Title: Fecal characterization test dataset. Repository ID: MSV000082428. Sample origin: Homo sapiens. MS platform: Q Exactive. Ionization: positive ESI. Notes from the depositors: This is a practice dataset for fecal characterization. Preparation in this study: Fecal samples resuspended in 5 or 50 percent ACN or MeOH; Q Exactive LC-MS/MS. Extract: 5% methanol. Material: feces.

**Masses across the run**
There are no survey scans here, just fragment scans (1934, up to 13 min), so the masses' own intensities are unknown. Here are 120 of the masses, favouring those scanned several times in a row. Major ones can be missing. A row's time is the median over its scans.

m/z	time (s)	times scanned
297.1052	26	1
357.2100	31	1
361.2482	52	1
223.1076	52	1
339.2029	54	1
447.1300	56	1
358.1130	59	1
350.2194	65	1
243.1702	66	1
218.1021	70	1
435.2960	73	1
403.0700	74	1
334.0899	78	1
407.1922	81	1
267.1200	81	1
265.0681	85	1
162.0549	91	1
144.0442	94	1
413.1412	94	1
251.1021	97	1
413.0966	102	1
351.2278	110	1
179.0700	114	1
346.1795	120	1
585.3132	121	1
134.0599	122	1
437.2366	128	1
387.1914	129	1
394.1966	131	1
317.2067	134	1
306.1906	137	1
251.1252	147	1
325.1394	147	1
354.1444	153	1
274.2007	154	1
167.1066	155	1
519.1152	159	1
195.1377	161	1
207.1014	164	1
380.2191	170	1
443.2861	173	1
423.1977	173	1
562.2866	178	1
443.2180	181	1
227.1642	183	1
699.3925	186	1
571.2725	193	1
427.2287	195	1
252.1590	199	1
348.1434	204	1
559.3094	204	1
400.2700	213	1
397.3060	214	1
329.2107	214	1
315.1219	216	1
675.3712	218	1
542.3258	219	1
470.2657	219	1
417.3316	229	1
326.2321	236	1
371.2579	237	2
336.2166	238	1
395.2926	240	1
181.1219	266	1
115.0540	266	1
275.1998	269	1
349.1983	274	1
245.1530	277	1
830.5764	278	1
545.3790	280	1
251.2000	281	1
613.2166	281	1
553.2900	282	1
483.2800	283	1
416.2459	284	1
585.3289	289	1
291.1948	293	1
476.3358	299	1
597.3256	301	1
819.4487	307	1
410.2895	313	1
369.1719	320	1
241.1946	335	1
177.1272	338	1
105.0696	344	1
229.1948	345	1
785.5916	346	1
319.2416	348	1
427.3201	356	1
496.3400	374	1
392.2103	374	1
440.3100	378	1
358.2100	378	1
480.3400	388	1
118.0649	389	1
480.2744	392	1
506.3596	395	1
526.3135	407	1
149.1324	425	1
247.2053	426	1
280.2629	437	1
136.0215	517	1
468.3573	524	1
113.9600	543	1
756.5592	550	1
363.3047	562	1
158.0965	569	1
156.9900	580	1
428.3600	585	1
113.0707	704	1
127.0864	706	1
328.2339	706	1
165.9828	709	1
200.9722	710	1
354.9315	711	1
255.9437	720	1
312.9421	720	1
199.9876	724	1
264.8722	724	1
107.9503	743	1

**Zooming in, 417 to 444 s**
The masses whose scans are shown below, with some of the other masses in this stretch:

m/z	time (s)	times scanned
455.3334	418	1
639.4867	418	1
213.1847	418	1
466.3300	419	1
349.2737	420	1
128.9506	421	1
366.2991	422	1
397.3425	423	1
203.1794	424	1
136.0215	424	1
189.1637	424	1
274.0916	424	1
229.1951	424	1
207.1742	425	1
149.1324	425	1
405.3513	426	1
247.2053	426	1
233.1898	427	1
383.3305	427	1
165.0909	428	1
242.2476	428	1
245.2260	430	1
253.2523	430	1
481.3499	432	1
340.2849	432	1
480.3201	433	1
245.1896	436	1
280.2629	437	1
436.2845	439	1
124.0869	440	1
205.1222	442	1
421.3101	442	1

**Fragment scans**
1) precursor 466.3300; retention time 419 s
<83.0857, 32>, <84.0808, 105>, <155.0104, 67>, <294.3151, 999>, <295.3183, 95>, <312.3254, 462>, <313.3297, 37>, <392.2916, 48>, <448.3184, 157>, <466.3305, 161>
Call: Likely formula C23H48NO6P ([M+H]+, ion C23H49NO6P+). Likely class: Glycerophospholipids.
Assigned peaks: 84.0808 C5H10N+ | 155.0104 C3H8O5P+ | 294.3151 C20H40N+ | 312.3254 C20H42NO+ | 392.2916 C20H43NO4P+ loss of C3H6O2 | 448.3184 C23H47NO5P+ loss of H2O | 466.3305 precursor

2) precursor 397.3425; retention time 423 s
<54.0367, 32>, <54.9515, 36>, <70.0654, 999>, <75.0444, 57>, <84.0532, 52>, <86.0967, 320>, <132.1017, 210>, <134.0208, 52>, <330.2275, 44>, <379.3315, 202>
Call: Likely formula C23H44N2O3 ([M+H]+, ion C23H45N2O3+). Likely class: Carboxylic acids and derivatives.
Assigned peaks: 70.0654 C4H8N+ | 75.0444 C3H7O2+ | 86.0967 C5H12N+ | 132.1017 C6H14NO2+ | 379.3315 C23H43N2O2+ loss of H2O

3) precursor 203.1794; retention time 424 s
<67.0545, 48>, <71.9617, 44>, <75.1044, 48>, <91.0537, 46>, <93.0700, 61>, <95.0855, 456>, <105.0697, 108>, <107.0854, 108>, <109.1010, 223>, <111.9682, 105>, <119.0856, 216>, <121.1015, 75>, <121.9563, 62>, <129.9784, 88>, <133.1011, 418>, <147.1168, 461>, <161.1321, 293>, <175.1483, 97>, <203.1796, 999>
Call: Ion formula C15H23+; adduct and structure open.
Assigned peaks: 67.0545 C5H7+ | 91.0537 C7H7+ | 93.0700 C7H9+ | 95.0855 C7H11+ | 105.0697 C8H9+ loss of C7H14 | 107.0854 C8H11+ loss of C7H12 | 109.1010 C8H13+ loss of C7H10 | 119.0856 C9H11+ loss of C6H12 | 121.1015 C9H13+ loss of C6H10 | 133.1011 C10H13+ loss of C5H10 | 147.1168 C11H15+ loss of C4H8 | 161.1321 C12H17+ loss of C3H6 | 175.1483 C13H19+ loss of C2H4 | 203.1796 precursor

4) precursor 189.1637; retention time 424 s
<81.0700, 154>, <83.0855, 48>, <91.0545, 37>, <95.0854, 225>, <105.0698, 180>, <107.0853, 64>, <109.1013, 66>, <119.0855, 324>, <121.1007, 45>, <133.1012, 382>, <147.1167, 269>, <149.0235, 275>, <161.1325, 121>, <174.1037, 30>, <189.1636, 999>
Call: Ion formula C14H21+; adduct and structure open.
Assigned peaks: 81.0700 C6H9+ | 83.0855 C6H11+ | 91.0545 C7H7+ loss of C7H14 | 95.0854 C7H11+ loss of C7H10 | 105.0698 C8H9+ loss of C6H12 | 107.0853 C8H11+ loss of C6H10 | 109.1013 C8H13+ loss of C6H8 | 119.0855 C9H11+ loss of C5H10 | 121.1007 C9H13+ loss of C5H8 | 133.1012 C10H13+ loss of C4H8 | 147.1167 C11H15+ loss of C3H6 | 161.1325 C12H17+ loss of C2H4 | 189.1636 precursor

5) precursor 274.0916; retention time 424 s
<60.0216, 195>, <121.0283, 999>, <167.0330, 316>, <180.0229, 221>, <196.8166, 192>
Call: Ion formula C11H16NO7+; adduct and structure open.
Assigned peaks: 121.0283 C7H5O2+ | 167.0330 C8H7O4+

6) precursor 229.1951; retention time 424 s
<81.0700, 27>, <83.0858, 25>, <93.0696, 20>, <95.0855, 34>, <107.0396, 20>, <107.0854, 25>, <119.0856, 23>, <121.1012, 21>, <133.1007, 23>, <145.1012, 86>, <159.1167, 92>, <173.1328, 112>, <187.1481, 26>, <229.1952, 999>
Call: Ion formula C17H25+; adduct and structure open.
Assigned peaks: 81.0700 C6H9+ | 83.0858 C6H11+ | 93.0696 C7H9+ | 95.0855 C7H11+ | 107.0854 C8H11+ | 119.0856 C9H11+ | 121.1012 C9H13+ | 133.1007 C10H13+ loss of C7H12 | 145.1012 C11H13+ loss of C6H12 | 159.1167 C12H15+ loss of C5H10 | 173.1328 C13H17+ loss of C4H8 | 187.1481 C14H19+ loss of C3H6 | 229.1952 precursor

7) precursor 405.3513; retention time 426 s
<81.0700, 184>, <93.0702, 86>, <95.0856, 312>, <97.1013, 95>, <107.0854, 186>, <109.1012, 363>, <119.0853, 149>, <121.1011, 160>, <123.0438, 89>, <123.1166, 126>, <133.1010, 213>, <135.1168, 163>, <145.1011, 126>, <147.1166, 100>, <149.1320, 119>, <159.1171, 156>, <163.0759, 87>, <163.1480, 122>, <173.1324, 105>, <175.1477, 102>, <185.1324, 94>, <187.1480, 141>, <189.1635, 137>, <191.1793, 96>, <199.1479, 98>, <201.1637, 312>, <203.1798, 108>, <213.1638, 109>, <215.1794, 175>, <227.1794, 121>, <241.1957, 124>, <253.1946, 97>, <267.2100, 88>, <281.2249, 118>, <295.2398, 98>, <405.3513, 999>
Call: Ion formula C30H45+; adduct and structure open.
Assigned peaks: 81.0700 C6H9+ | 93.0702 C7H9+ | 95.0856 C7H11+ | 97.1013 C7H13+ | 107.0854 C8H11+ | 109.1012 C8H13+ | 119.0853 C9H11+ | 121.1011 C9H13+ | 123.1166 C9H15+ | 133.1010 C10H13+ | 135.1168 C10H15+ | 145.1011 C11H13+ | 147.1166 C11H15+ | 149.1320 C11H17+ | 159.1171 C12H15+ | 163.1480 C12H19+ | 173.1324 C13H17+ | 175.1477 C13H19+ | 185.1324 C14H17+ | 187.1480 C14H19+ | 189.1635 C14H21+ | 191.1793 C14H23+ | 199.1479 C15H19+ | 201.1637 C15H21+ | 203.1798 C15H23+ | 213.1638 C16H21+ | 215.1794 C16H23+ | 227.1794 C17H23+ | 241.1957 C18H25+ | 253.1946 C19H25+ | 267.2100 C20H27+ | 405.3513 precursor

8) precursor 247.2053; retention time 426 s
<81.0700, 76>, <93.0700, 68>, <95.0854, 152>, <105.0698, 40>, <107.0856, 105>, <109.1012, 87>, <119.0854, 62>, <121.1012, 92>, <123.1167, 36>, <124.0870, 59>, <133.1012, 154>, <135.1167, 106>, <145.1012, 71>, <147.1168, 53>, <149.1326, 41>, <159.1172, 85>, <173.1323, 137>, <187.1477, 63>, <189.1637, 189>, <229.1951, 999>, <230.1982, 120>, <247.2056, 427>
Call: Ion formula C17H27O+; adduct and structure open.
Structure candidates for C17H26O [M+H]+, most likely first: CC(=O)CC1(C)C2CC3(CC=C2C)C(C)CCC13, p=13% | CCC=CCC=CCC=CCC=CCCC(C)=O (in silico), p=3% | other, p=84%
Assigned peaks: 81.0700 C6H9+ | 93.0700 C7H9+ | 95.0854 C7H11+ | 107.0856 C8H11+ | 109.1012 C8H13+ | 119.0854 C9H11+ | 121.1012 C9H13+ | 133.1012 C10H13+ | 135.1167 C10H15+ | 145.1012 C11H13+ | 147.1168 C11H15+ | 149.1326 C11H17+ loss of C6H10O | 159.1172 C12H15+ loss of C5H12O | 173.1323 C13H17+ loss of C4H10O | 187.1477 C14H19+ loss of C3H8O | 189.1637 C14H21+ loss of C3H6O | 229.1951 C17H25+ loss of H2O | 247.2056 precursor

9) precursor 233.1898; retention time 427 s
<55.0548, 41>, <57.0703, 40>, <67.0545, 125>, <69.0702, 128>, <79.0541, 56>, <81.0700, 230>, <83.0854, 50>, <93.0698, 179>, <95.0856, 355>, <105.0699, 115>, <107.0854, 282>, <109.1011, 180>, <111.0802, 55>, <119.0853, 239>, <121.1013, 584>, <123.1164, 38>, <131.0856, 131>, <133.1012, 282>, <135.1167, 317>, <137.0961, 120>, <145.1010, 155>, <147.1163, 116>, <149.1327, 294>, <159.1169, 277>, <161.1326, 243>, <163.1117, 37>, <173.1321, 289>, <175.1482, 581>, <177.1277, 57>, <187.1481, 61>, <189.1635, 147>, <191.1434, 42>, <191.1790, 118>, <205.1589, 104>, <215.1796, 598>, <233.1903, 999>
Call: Ion formula C16H25O+; adduct and structure open.
Assigned peaks: 55.0548 C4H7+ | 57.0703 C4H9+ | 67.0545 C5H7+ | 69.0702 C5H9+ | 79.0541 C6H7+ | 81.0700 C6H9+ | 83.0854 C6H11+ | 93.0698 C7H9+ | 95.0856 C7H11+ | 105.0699 C8H9+ | 107.0854 C8H11+ | 109.1011 C8H13+ | 111.0802 C7H11O+ | 119.0853 C9H11+ | 121.1013 C9H13+ | 123.1164 C9H15+ | 131.0856 C10H11+ | 133.1012 C10H13+ | 135.1167 C10H15+ loss of C6H10O | 137.0961 C9H13O+ loss of C7H12 | 145.1010 C11H13+ loss of C5H12O | 147.1163 C11H15+ loss of C5H10O | 149.1327 C11H17+ loss of C5H8O | 159.1169 C12H15+ loss of C4H10O | 161.1326 C12H17+ loss of C4H8O | 163.1117 C11H15O+ loss of C5H10 | 173.1321 C13H17+ loss of C3H8O | 175.1482 C13H19+ loss of C3H6O | 177.1277 C12H17O+ loss of C4H8 | 187.1481 C14H19+ loss of C2H6O | 189.1635 C14H21+ loss of C2H4O | 191.1434 C13H19O+ loss of C3H6 | 191.1790 C14H23+ loss of C2H2O | 205.1589 C14H21O+ loss of C2H4 | 215.1796 C16H23+ loss of H2O | 233.1903 precursor

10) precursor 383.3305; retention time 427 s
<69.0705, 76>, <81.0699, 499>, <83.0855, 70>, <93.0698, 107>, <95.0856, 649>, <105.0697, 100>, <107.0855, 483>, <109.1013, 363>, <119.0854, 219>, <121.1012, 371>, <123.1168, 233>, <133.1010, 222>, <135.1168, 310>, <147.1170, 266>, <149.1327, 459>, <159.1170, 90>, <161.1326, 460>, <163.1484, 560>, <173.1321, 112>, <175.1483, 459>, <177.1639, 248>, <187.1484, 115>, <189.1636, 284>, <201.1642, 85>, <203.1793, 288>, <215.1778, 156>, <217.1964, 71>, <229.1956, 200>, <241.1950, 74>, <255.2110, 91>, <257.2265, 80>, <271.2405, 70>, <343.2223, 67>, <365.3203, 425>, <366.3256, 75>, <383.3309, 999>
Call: Ion formula C27H43O+; adduct and structure open. Likely class: Steroids and steroid derivatives.
Assigned peaks: 69.0705 C5H9+ | 81.0699 C6H9+ | 83.0855 C6H11+ | 93.0698 C7H9+ | 95.0856 C7H11+ | 105.0697 C8H9+ | 107.0855 C8H11+ | 109.1013 C8H13+ | 119.0854 C9H11+ | 121.1012 C9H13+ | 123.1168 C9H15+ | 133.1010 C10H13+ | 135.1168 C10H15+ | 147.1170 C11H15+ | 149.1327 C11H17+ | 159.1170 C12H15+ | 161.1326 C12H17+ | 163.1484 C12H19+ | 173.1321 C13H17+ | 175.1483 C13H19+ | 177.1639 C13H21+ | 187.1484 C14H19+ | 189.1636 C14H21+ | 201.1642 C15H21+ | 203.1793 C15H23+ | 229.1956 C17H25+ | 241.1950 C18H25+ | 255.2110 C19H27+ | 257.2265 C19H29+ | 365.3203 C27H41+ loss of H2O | 383.3309 precursor

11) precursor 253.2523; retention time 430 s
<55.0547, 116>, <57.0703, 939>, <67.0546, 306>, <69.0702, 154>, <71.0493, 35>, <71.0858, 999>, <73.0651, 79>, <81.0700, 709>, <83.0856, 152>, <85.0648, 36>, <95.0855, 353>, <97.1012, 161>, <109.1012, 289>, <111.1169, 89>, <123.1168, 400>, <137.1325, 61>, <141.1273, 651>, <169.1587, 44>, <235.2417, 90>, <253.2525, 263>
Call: Ion formula C17H33O+; adduct and structure open. Likely class: Fatty Acyls.
Assigned peaks: 55.0547 C4H7+ | 57.0703 C4H9+ | 67.0546 C5H7+ | 69.0702 C5H9+ | 71.0858 C5H11+ | 73.0651 C4H9O+ | 81.0700 C6H9+ | 83.0856 C6H11+ | 95.0855 C7H11+ | 97.1012 C7H13+ | 109.1012 C8H13+ | 111.1169 C8H15+ | 123.1168 C9H15+ | 137.1325 C10H17+ | 141.1273 C9H17O+ | 169.1587 C11H21O+ loss of C6H12 | 235.2417 C17H31+ loss of H2O | 253.2525 precursor

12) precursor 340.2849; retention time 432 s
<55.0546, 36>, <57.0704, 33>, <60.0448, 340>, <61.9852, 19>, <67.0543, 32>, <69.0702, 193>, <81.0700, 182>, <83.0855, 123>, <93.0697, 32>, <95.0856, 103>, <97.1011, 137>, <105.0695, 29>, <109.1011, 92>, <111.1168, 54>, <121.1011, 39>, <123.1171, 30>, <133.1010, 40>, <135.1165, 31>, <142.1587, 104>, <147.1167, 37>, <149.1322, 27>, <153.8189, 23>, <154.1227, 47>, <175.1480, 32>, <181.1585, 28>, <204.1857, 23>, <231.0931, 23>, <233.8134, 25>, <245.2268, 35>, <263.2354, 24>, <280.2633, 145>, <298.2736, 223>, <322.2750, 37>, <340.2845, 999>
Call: Likely formula C20H37NO3 ([M+H]+, ion C20H38NO3+). Likely class: Fatty Acyls.
Assigned peaks: 55.0546 C4H7+ | 57.0704 C4H9+ | 60.0448 C2H6NO+ | 67.0543 C5H7+ | 69.0702 C5H9+ | 81.0700 C6H9+ | 83.0855 C6H11+ | 93.0697 C7H9+ | 95.0856 C7H11+ | 97.1011 C7H13+ | 105.0695 C8H9+ | 109.1011 C8H13+ | 111.1168 C8H15+ | 121.1011 C9H13+ | 123.1171 C9H15+ | 133.1010 C10H13+ | 135.1165 C10H15+ | 142.1587 C9H20N+ | 147.1167 C11H15+ | 149.1322 C11H17+ | 154.1227 C9H16NO+ | 175.1480 C13H19+ | 181.1585 C12H21O+ | 245.2268 C18H29+ | 280.2633 C18H34NO+ loss of C2H4O2 | 298.2736 C18H36NO2+ loss of C2H2O | 322.2750 C20H36NO2+ loss of H2O | 340.2845 precursor

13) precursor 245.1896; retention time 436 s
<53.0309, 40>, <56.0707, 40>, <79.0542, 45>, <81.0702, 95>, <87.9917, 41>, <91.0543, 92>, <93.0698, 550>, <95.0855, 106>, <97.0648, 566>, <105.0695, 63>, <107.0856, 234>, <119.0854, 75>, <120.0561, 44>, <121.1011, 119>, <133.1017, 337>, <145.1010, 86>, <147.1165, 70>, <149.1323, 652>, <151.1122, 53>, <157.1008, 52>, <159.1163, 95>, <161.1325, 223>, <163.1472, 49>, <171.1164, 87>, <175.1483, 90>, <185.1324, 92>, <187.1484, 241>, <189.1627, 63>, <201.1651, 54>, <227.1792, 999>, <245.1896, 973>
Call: Ion formula C17H25O+; adduct and structure open.
Assigned peaks: 79.0542 C6H7+ | 81.0702 C6H9+ | 91.0543 C7H7+ | 93.0698 C7H9+ | 95.0855 C7H11+ | 97.0648 C6H9O+ | 105.0695 C8H9+ | 107.0856 C8H11+ | 119.0854 C9H11+ | 121.1011 C9H13+ | 133.1017 C10H13+ | 145.1010 C11H13+ | 147.1165 C11H15+ loss of C6H10O | 149.1323 C11H17+ loss of C6H8O | 151.1122 C10H15O+ loss of C7H10 | 157.1008 C12H13+ loss of C5H12O | 159.1163 C12H15+ loss of C5H10O | 161.1325 C12H17+ loss of C5H8O | 163.1472 C12H19+ loss of C5H6O | 171.1164 C13H15+ loss of C4H10O | 175.1483 C13H19+ loss of C4H6O | 185.1324 C14H17+ loss of C3H8O | 187.1484 C14H19+ loss of C3H6O | 227.1792 C17H23+ loss of H2O | 245.1896 precursor

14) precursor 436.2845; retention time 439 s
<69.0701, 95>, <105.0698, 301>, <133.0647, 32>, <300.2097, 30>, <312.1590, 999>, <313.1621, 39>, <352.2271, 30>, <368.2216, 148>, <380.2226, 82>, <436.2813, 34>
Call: Likely formula C28H37NO3 ([M+H]+, ion C28H38NO3+).
Assigned peaks: 69.0701 C5H9+ | 105.0698 C8H9+ | 312.1590 C19H22NO3+ | 368.2216 C23H30NO3+ loss of C5H8 | 380.2226 C24H30NO3+ loss of C4H8 | 436.2813 precursor

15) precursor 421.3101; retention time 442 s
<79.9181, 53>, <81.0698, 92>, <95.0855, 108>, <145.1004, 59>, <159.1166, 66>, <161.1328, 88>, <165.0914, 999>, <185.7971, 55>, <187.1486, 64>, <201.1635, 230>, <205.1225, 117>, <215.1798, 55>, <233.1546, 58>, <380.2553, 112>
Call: Ion formula C29H41O2+; adduct and structure open.
Structure candidates, most likely first: CC(C)=CCCC(C)=CC=CC(C)=CC=CC1(C)CCc2c(C)c(O)c(C)c(C)c2O1 as [M+H]+, p=19% | COc1cc(C)c(OC)c(CC=C(C)CC(O)C=C(C)CCC=C(C)C(O)CC=C(C)C)c1 as [M+H-2H2O]+ (in silico), p=8% | other, p=73%
Assigned peaks: 81.0698 C6H9+ | 95.0855 C7H11+ | 145.1004 C11H13+ | 159.1166 C12H15+ | 161.1328 C12H17+ | 165.0914 C10H13O2+ | 187.1486 C14H19+ | 201.1635 C15H21+ | 205.1225 C13H17O2+ | 215.1798 C16H23+

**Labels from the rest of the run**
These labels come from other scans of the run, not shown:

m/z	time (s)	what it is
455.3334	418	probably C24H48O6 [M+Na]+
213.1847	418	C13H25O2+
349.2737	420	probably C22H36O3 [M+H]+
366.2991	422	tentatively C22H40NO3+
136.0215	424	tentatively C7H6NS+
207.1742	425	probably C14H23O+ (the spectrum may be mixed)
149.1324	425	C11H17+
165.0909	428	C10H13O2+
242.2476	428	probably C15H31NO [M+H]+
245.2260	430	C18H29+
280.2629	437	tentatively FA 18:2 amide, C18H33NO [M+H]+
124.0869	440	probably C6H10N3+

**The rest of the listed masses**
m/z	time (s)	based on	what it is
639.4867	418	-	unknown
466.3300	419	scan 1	probably C23H48NO6P [M+H]+
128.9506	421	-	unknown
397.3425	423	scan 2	probably C23H44N2O3 [M+H]+
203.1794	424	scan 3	C15H23+
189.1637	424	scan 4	C14H21+
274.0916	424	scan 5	C11H16NO7+
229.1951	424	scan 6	C17H25+
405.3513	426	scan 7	C30H45+
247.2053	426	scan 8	C17H27O+
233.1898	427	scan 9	C16H25O+
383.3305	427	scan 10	C27H43O+
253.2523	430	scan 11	C17H33O+
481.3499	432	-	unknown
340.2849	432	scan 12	probably C20H37NO3 [M+H]+
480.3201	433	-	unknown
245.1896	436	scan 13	C17H25O+
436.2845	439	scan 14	probably C28H37NO3 [M+H]+
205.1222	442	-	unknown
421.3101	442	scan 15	C29H41O2+